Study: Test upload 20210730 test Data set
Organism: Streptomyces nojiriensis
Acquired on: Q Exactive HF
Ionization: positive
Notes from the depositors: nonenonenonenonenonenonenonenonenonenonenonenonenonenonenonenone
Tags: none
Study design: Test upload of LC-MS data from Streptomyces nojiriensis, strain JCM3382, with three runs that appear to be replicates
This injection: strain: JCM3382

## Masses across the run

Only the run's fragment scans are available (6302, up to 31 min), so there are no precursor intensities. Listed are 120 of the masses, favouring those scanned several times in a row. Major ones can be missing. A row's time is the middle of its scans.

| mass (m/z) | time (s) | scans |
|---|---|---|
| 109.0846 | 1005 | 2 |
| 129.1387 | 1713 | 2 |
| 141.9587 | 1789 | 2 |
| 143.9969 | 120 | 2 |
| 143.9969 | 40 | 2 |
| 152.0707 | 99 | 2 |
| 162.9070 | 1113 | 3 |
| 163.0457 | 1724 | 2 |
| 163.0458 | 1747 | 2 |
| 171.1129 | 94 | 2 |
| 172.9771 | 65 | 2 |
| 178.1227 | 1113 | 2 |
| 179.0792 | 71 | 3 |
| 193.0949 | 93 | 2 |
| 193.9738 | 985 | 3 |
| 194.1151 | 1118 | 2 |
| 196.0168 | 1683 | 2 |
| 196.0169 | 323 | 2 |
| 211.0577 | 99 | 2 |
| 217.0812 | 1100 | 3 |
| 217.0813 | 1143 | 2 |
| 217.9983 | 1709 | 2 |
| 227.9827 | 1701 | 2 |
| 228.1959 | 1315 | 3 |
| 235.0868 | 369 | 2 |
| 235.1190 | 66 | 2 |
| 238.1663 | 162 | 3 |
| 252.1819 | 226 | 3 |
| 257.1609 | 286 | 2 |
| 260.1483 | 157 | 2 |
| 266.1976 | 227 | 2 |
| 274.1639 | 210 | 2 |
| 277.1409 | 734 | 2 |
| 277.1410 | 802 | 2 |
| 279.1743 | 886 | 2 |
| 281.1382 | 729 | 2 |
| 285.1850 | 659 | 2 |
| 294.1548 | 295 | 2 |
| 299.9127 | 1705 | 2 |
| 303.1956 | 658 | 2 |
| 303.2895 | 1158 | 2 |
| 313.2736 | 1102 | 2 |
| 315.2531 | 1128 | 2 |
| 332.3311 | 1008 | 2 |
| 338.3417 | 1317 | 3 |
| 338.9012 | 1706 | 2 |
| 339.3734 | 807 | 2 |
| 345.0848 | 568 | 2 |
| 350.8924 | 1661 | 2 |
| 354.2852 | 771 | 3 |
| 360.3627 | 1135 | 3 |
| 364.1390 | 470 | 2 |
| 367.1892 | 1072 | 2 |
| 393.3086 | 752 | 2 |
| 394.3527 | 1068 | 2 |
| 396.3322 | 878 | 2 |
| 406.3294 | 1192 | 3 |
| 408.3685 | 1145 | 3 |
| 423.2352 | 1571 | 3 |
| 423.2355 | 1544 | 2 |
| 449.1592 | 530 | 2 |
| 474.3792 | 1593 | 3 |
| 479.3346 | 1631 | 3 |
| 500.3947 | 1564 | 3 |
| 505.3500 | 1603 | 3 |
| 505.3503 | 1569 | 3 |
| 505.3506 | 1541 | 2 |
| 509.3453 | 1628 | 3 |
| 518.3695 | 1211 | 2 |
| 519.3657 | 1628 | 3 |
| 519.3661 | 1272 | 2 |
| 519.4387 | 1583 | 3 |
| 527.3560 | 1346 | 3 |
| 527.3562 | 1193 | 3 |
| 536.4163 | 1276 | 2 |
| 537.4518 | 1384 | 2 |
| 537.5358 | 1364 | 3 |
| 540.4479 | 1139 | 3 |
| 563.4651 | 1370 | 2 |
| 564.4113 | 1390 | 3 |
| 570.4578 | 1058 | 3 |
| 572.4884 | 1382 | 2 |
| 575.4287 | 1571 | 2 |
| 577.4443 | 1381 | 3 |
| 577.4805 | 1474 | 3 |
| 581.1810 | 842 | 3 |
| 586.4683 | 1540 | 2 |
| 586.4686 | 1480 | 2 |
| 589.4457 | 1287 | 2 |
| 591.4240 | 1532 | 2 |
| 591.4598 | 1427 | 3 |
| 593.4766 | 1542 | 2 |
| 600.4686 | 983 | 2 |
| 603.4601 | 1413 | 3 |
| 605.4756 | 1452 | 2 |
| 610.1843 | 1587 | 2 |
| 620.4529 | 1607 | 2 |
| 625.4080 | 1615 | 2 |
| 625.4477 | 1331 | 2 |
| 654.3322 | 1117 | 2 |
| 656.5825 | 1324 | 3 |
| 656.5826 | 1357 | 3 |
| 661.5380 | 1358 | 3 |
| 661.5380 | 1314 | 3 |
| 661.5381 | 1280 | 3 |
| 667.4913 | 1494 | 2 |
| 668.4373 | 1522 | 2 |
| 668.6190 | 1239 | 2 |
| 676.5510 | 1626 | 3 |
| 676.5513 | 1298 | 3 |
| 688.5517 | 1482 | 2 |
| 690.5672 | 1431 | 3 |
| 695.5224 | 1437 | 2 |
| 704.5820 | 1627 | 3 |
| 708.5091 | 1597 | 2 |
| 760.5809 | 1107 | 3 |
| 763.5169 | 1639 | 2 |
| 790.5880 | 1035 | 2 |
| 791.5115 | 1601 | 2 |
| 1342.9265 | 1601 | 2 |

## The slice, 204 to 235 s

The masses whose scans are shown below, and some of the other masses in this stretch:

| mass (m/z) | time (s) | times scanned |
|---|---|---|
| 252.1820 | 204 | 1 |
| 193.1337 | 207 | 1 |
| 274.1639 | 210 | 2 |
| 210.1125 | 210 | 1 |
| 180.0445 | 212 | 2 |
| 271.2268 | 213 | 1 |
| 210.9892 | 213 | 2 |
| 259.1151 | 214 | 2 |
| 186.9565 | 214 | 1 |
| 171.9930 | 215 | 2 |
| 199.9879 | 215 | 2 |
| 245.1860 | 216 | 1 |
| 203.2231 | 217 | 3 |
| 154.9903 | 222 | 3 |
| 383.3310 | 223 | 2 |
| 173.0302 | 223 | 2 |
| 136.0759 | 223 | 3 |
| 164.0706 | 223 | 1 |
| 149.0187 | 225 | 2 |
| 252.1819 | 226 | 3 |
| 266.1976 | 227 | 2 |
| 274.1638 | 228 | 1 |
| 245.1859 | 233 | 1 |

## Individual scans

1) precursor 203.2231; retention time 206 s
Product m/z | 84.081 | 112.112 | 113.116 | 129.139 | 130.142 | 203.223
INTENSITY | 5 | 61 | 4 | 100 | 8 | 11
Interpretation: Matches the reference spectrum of Spermine. Formula C10H26N4, ion [M+H]+, structure N(CCCN)CCCCNCCCN. Class: Organonitrogen compounds.
Peak assignments: m/z 84.081 C5H10N+; m/z 129.139 C7H17N2+ (piece *CCCCNCCCN); m/z 203.223 C10H27N4+ (precursor)

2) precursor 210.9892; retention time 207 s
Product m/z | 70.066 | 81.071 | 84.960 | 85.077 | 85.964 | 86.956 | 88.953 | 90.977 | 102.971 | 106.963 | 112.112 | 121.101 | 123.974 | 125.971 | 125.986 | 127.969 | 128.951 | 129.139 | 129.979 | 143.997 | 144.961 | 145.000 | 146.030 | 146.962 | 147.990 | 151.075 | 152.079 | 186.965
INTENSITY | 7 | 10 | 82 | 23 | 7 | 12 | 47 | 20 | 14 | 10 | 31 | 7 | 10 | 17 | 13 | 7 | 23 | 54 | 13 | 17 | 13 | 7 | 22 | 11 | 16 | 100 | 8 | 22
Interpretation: Unassigned.

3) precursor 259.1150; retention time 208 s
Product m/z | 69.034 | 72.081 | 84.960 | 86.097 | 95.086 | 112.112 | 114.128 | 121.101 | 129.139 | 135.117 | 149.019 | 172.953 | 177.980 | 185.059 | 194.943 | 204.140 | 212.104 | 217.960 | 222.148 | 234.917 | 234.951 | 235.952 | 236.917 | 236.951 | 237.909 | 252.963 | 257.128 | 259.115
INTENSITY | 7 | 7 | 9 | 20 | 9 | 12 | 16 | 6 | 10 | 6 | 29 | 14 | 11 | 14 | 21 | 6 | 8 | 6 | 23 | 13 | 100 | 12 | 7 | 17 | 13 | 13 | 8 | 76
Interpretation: By mass alone: 135.117 C10H15+, 121.101 C9H13+, 112.112 C7H14N+, 95.086 C7H11+, 69.034 C4H5O+.

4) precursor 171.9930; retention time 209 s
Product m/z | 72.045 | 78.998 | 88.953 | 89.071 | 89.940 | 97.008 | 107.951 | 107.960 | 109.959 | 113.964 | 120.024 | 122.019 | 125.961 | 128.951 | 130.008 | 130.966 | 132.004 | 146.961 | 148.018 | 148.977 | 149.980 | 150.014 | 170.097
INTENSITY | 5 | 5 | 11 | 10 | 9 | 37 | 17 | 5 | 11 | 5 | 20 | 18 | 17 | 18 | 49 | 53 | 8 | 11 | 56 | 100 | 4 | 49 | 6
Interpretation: Probably not a sample metabolite as such: iron adduct ion, FeC4H8N2O2+. Estimated probability 0.96.

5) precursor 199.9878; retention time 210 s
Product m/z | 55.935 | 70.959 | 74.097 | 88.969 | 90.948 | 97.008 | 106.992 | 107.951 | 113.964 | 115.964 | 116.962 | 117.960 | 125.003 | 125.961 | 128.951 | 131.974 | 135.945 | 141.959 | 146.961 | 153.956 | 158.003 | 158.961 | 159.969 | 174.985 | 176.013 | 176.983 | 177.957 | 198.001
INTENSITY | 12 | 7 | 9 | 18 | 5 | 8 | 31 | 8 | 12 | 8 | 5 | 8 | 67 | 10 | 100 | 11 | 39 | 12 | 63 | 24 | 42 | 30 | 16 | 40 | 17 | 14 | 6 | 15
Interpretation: Probably not a sample metabolite as such: iron adduct ion, FeC5H8N2O3+. Estimated probability 0.95.

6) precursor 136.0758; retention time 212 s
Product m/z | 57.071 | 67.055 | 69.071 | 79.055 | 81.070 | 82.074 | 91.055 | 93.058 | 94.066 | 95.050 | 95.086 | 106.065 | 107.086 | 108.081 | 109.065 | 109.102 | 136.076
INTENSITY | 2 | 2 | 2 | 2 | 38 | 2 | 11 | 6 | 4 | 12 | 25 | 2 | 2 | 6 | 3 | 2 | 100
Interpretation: Composition C8H10NO+; not identified further. Estimated probability 0.96.
Peak assignments: m/z 67.055 C5H7+ loss of C3H3NO; m/z 69.071 C5H9+ loss of C3HNO; m/z 79.055 C6H7+ loss of C2H3NO; m/z 81.070 C6H9+ loss of C2HNO; m/z 91.055 C7H7+ loss of CH3NO; m/z 93.058 C6H7N+•; m/z 94.066 C6H8N+ loss of C2H2O; m/z 95.050 C6H7O+ loss of C2H3N; m/z 106.065 C7H8N+ loss of CH2O; m/z 108.081 C7H10N+ loss of CO; m/z 109.065 C7H9O+ loss of HCN; m/z 136.076 C8H10NO+ (precursor)

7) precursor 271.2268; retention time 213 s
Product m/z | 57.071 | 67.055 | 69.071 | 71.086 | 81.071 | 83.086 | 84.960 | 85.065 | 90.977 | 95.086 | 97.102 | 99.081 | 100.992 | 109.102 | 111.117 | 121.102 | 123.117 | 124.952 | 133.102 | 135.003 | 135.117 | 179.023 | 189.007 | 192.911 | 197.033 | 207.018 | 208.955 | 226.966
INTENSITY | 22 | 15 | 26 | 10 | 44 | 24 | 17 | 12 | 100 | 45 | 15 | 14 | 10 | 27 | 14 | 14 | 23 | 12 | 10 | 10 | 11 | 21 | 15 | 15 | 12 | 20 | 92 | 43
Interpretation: Ion formula probably C16H31O3+. Much of the strong signal is not assigned to this ion.

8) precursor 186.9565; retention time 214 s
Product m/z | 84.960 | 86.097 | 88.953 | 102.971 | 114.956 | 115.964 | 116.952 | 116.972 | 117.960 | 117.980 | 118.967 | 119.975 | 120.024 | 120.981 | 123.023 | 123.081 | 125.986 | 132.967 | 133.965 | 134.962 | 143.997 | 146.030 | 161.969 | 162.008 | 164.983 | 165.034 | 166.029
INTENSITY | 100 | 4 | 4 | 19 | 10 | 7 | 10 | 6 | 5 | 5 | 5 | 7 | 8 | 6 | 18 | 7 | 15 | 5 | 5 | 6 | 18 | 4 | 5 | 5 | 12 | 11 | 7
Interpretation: Likely inorganic or metal-containing ion. Estimated probability 0.80.

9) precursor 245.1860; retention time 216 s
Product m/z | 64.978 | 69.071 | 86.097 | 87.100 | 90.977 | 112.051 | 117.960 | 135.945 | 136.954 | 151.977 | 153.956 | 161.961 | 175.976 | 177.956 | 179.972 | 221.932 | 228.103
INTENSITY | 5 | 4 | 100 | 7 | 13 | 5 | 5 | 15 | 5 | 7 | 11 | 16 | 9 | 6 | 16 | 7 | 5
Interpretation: Tentatively Leucylleucine, CC(C)CC(N)C(=O)NC(CC(C)C)C(=O)O or a related isomer (C12H24N2O3, [M+H]+). Estimated probability 0.55. Likely class: Carboxylic acids and derivatives.
Peak assignments: m/z 69.071 C5H9+; m/z 86.097 C5H12N+

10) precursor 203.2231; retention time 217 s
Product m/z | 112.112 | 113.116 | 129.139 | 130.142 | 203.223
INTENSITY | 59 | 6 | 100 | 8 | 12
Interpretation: [M+H]+ of Spermine (C10H26N4); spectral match. NCCCNCCCCNCCCN No standard was run, so an isomer is possible. Class: Organic nitrogen compounds > Organonitrogen compounds.
Peak assignments: m/z 129.139 C7H17N2+ (piece *CCCCNCCCN); m/z 203.223 C10H27N4+ (precursor)

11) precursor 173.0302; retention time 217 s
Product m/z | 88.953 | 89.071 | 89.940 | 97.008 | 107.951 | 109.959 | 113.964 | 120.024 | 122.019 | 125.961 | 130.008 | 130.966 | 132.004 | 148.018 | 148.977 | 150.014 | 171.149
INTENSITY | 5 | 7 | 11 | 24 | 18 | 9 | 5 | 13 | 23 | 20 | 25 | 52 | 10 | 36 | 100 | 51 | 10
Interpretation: Not annotated.

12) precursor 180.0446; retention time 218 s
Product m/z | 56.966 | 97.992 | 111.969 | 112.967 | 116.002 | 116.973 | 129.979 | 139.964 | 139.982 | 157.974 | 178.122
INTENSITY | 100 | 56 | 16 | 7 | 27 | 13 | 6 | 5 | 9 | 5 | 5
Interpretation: Probably not a sample metabolite as such: calcium adduct ion, CaC6H10N3O+. Estimated probability 0.52.

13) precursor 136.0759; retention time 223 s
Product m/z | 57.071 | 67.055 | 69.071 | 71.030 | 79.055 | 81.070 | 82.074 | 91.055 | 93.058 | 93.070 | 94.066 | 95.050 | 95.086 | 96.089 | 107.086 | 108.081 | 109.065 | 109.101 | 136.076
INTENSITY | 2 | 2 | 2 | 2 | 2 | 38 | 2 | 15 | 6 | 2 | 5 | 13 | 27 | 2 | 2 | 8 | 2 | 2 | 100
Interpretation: Composition C8H10NO+; not identified further. Estimated probability 0.96.
Peak assignments: m/z 67.055 C5H7+ loss of C3H3NO; m/z 69.071 C5H9+ loss of C3HNO; m/z 79.055 C6H7+ loss of C2H3NO; m/z 81.070 C6H9+ loss of C2HNO; m/z 91.055 C7H7+ loss of CH3NO; m/z 93.058 C6H7N+•; m/z 93.070 C7H9+ loss of HNCO; m/z 94.066 C6H8N+ loss of C2H2O; m/z 95.050 C6H7O+ loss of C2H3N; m/z 108.081 C7H10N+ loss of CO; m/z 109.065 C7H9O+ loss of HCN; m/z 136.076 C8H10NO+ (precursor)

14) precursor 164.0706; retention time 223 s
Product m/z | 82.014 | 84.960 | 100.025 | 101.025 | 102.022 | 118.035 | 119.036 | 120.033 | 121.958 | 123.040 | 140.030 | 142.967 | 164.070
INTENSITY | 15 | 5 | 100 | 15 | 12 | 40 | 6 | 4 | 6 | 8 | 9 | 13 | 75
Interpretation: Ion formula probably C9H10NO2+. The call may need more than this one scan. Much of the strong signal is not assigned to this ion.

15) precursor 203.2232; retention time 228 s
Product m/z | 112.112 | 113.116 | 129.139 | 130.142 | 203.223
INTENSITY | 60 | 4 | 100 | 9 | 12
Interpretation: Level 2: Spermine | C10H26N4 | [M+H]+ | NCCCNCCCCNCCCN. Belongs to Organic nitrogen compounds / Organonitrogen compounds.
Peak assignments: m/z 129.139 C7H17N2+ (piece *CCCCNCCCN); m/z 203.223 C10H27N4+ (precursor)

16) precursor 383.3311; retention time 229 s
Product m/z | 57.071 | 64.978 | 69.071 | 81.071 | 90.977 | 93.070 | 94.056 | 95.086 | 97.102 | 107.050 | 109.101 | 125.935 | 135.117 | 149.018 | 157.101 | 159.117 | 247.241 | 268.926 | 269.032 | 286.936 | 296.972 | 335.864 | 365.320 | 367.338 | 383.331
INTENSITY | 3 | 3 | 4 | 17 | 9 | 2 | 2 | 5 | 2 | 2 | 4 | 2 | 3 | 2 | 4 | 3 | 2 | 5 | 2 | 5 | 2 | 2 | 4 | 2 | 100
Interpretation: Likely formula C27H42O ([M+H]+, ion C27H43O+). Estimated probability 0.82. Likely class: Steroids and steroid derivatives.
Structure candidates, most likely first: CC(C)CCCC(C)C1CCC2C3C(C=O)=C4C=CCCC4(C)C3CCC12C as [M+H]+ (0.17); 3,5-cholestadien-7-one, CC(C)CCCC(C)C1CCC2C3C(=O)C=C4C=CCCC4(C)C3CCC12C as [M+H]+ (0.14); 7-Oxocholesterol, CC(C)CCCC(C)C1CCC2C3C(=O)C=C4CC(O)CCC4(C)C3CCC12C as [M+H-H2O]+ (0.05); CC(C)CCCC(C)C1CCC2C3CC=C4C(=O)C=CCC4(C)C3CCC12C as [M+H]+ (0.04); other (0.60)
Peak assignments: m/z 57.071 C4H9+; m/z 69.071 C5H9+; m/z 81.071 C6H9+; m/z 93.070 C7H9+; m/z 95.086 C7H11+; m/z 97.102 C7H13+; m/z 107.050 C7H7O+; m/z 109.101 C8H13+; m/z 135.117 C10H15+; m/z 157.101 C12H13+; m/z 159.117 C12H15+; m/z 365.320 C27H41+ loss of H2O; m/z 383.331 C27H43O+ (precursor)

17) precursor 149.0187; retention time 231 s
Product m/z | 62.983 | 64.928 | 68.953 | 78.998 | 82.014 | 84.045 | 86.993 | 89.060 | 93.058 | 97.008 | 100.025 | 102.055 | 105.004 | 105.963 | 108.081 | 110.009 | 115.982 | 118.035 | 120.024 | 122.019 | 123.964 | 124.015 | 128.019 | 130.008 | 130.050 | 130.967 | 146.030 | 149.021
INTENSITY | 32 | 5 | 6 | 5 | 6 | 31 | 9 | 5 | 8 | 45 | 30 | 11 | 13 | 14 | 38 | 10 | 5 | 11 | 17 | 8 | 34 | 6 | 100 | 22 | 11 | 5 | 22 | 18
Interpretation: Not annotated.

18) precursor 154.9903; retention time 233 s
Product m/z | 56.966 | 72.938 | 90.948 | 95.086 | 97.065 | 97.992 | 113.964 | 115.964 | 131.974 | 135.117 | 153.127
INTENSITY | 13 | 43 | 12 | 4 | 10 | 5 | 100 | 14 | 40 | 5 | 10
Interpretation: Likely inorganic or metal-containing ion. Estimated probability 0.80.

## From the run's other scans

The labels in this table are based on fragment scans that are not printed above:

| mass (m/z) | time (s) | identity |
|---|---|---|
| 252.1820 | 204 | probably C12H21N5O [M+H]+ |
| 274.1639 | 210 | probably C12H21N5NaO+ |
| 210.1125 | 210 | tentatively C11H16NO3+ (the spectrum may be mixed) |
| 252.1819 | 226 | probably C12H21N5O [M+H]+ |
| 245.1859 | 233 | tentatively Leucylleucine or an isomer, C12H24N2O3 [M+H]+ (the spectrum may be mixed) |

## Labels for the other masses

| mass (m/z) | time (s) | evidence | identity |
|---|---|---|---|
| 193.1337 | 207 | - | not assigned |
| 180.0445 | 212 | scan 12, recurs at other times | probably a calcium adduct ion (perhaps background, or a peak's tail) |
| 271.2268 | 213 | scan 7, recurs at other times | tentatively C16H31O3+ (the spectrum may be mixed) (perhaps background, or a peak's tail) |
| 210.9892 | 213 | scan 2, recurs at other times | not assigned (perhaps background, or a peak's tail) |
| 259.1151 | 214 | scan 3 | not assigned |
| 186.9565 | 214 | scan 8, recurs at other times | probably an inorganic or metal-containing ion (perhaps background, or a peak's tail) |
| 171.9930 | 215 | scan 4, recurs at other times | probably an iron adduct ion (perhaps background, or a peak's tail) |
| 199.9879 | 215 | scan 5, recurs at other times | probably an iron adduct ion (perhaps background, or a peak's tail) |
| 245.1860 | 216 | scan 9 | tentatively Leucylleucine or an isomer, C12H24N2O3 [M+H]+ |
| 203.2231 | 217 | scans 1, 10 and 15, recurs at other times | putatively Spermine, C10H26N4 [M+H]+ (perhaps background, or a peak's tail) |
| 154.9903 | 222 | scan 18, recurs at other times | probably an inorganic or metal-containing ion (perhaps background, or a peak's tail) |
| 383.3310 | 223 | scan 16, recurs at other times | probably C27H42O [M+H]+ (perhaps background, or a peak's tail) |
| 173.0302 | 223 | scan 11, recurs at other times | not assigned (perhaps background, or a peak's tail) |
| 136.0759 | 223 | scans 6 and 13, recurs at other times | C8H10NO+ (perhaps background, or a peak's tail) |
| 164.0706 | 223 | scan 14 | tentatively C9H10NO2+ (the spectrum may be mixed) |
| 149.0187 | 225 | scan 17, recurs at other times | not assigned (perhaps background, or a peak's tail) |
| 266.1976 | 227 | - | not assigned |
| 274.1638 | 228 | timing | probably [M+Na]+ of the molecule that gives 252.1819 (C12H21N5O) |

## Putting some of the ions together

- At 226 s, 2 masses probably come from one molecule, C12H21N5O: 252.1819 [M+H]+ and 274.1638 [M+Na]+.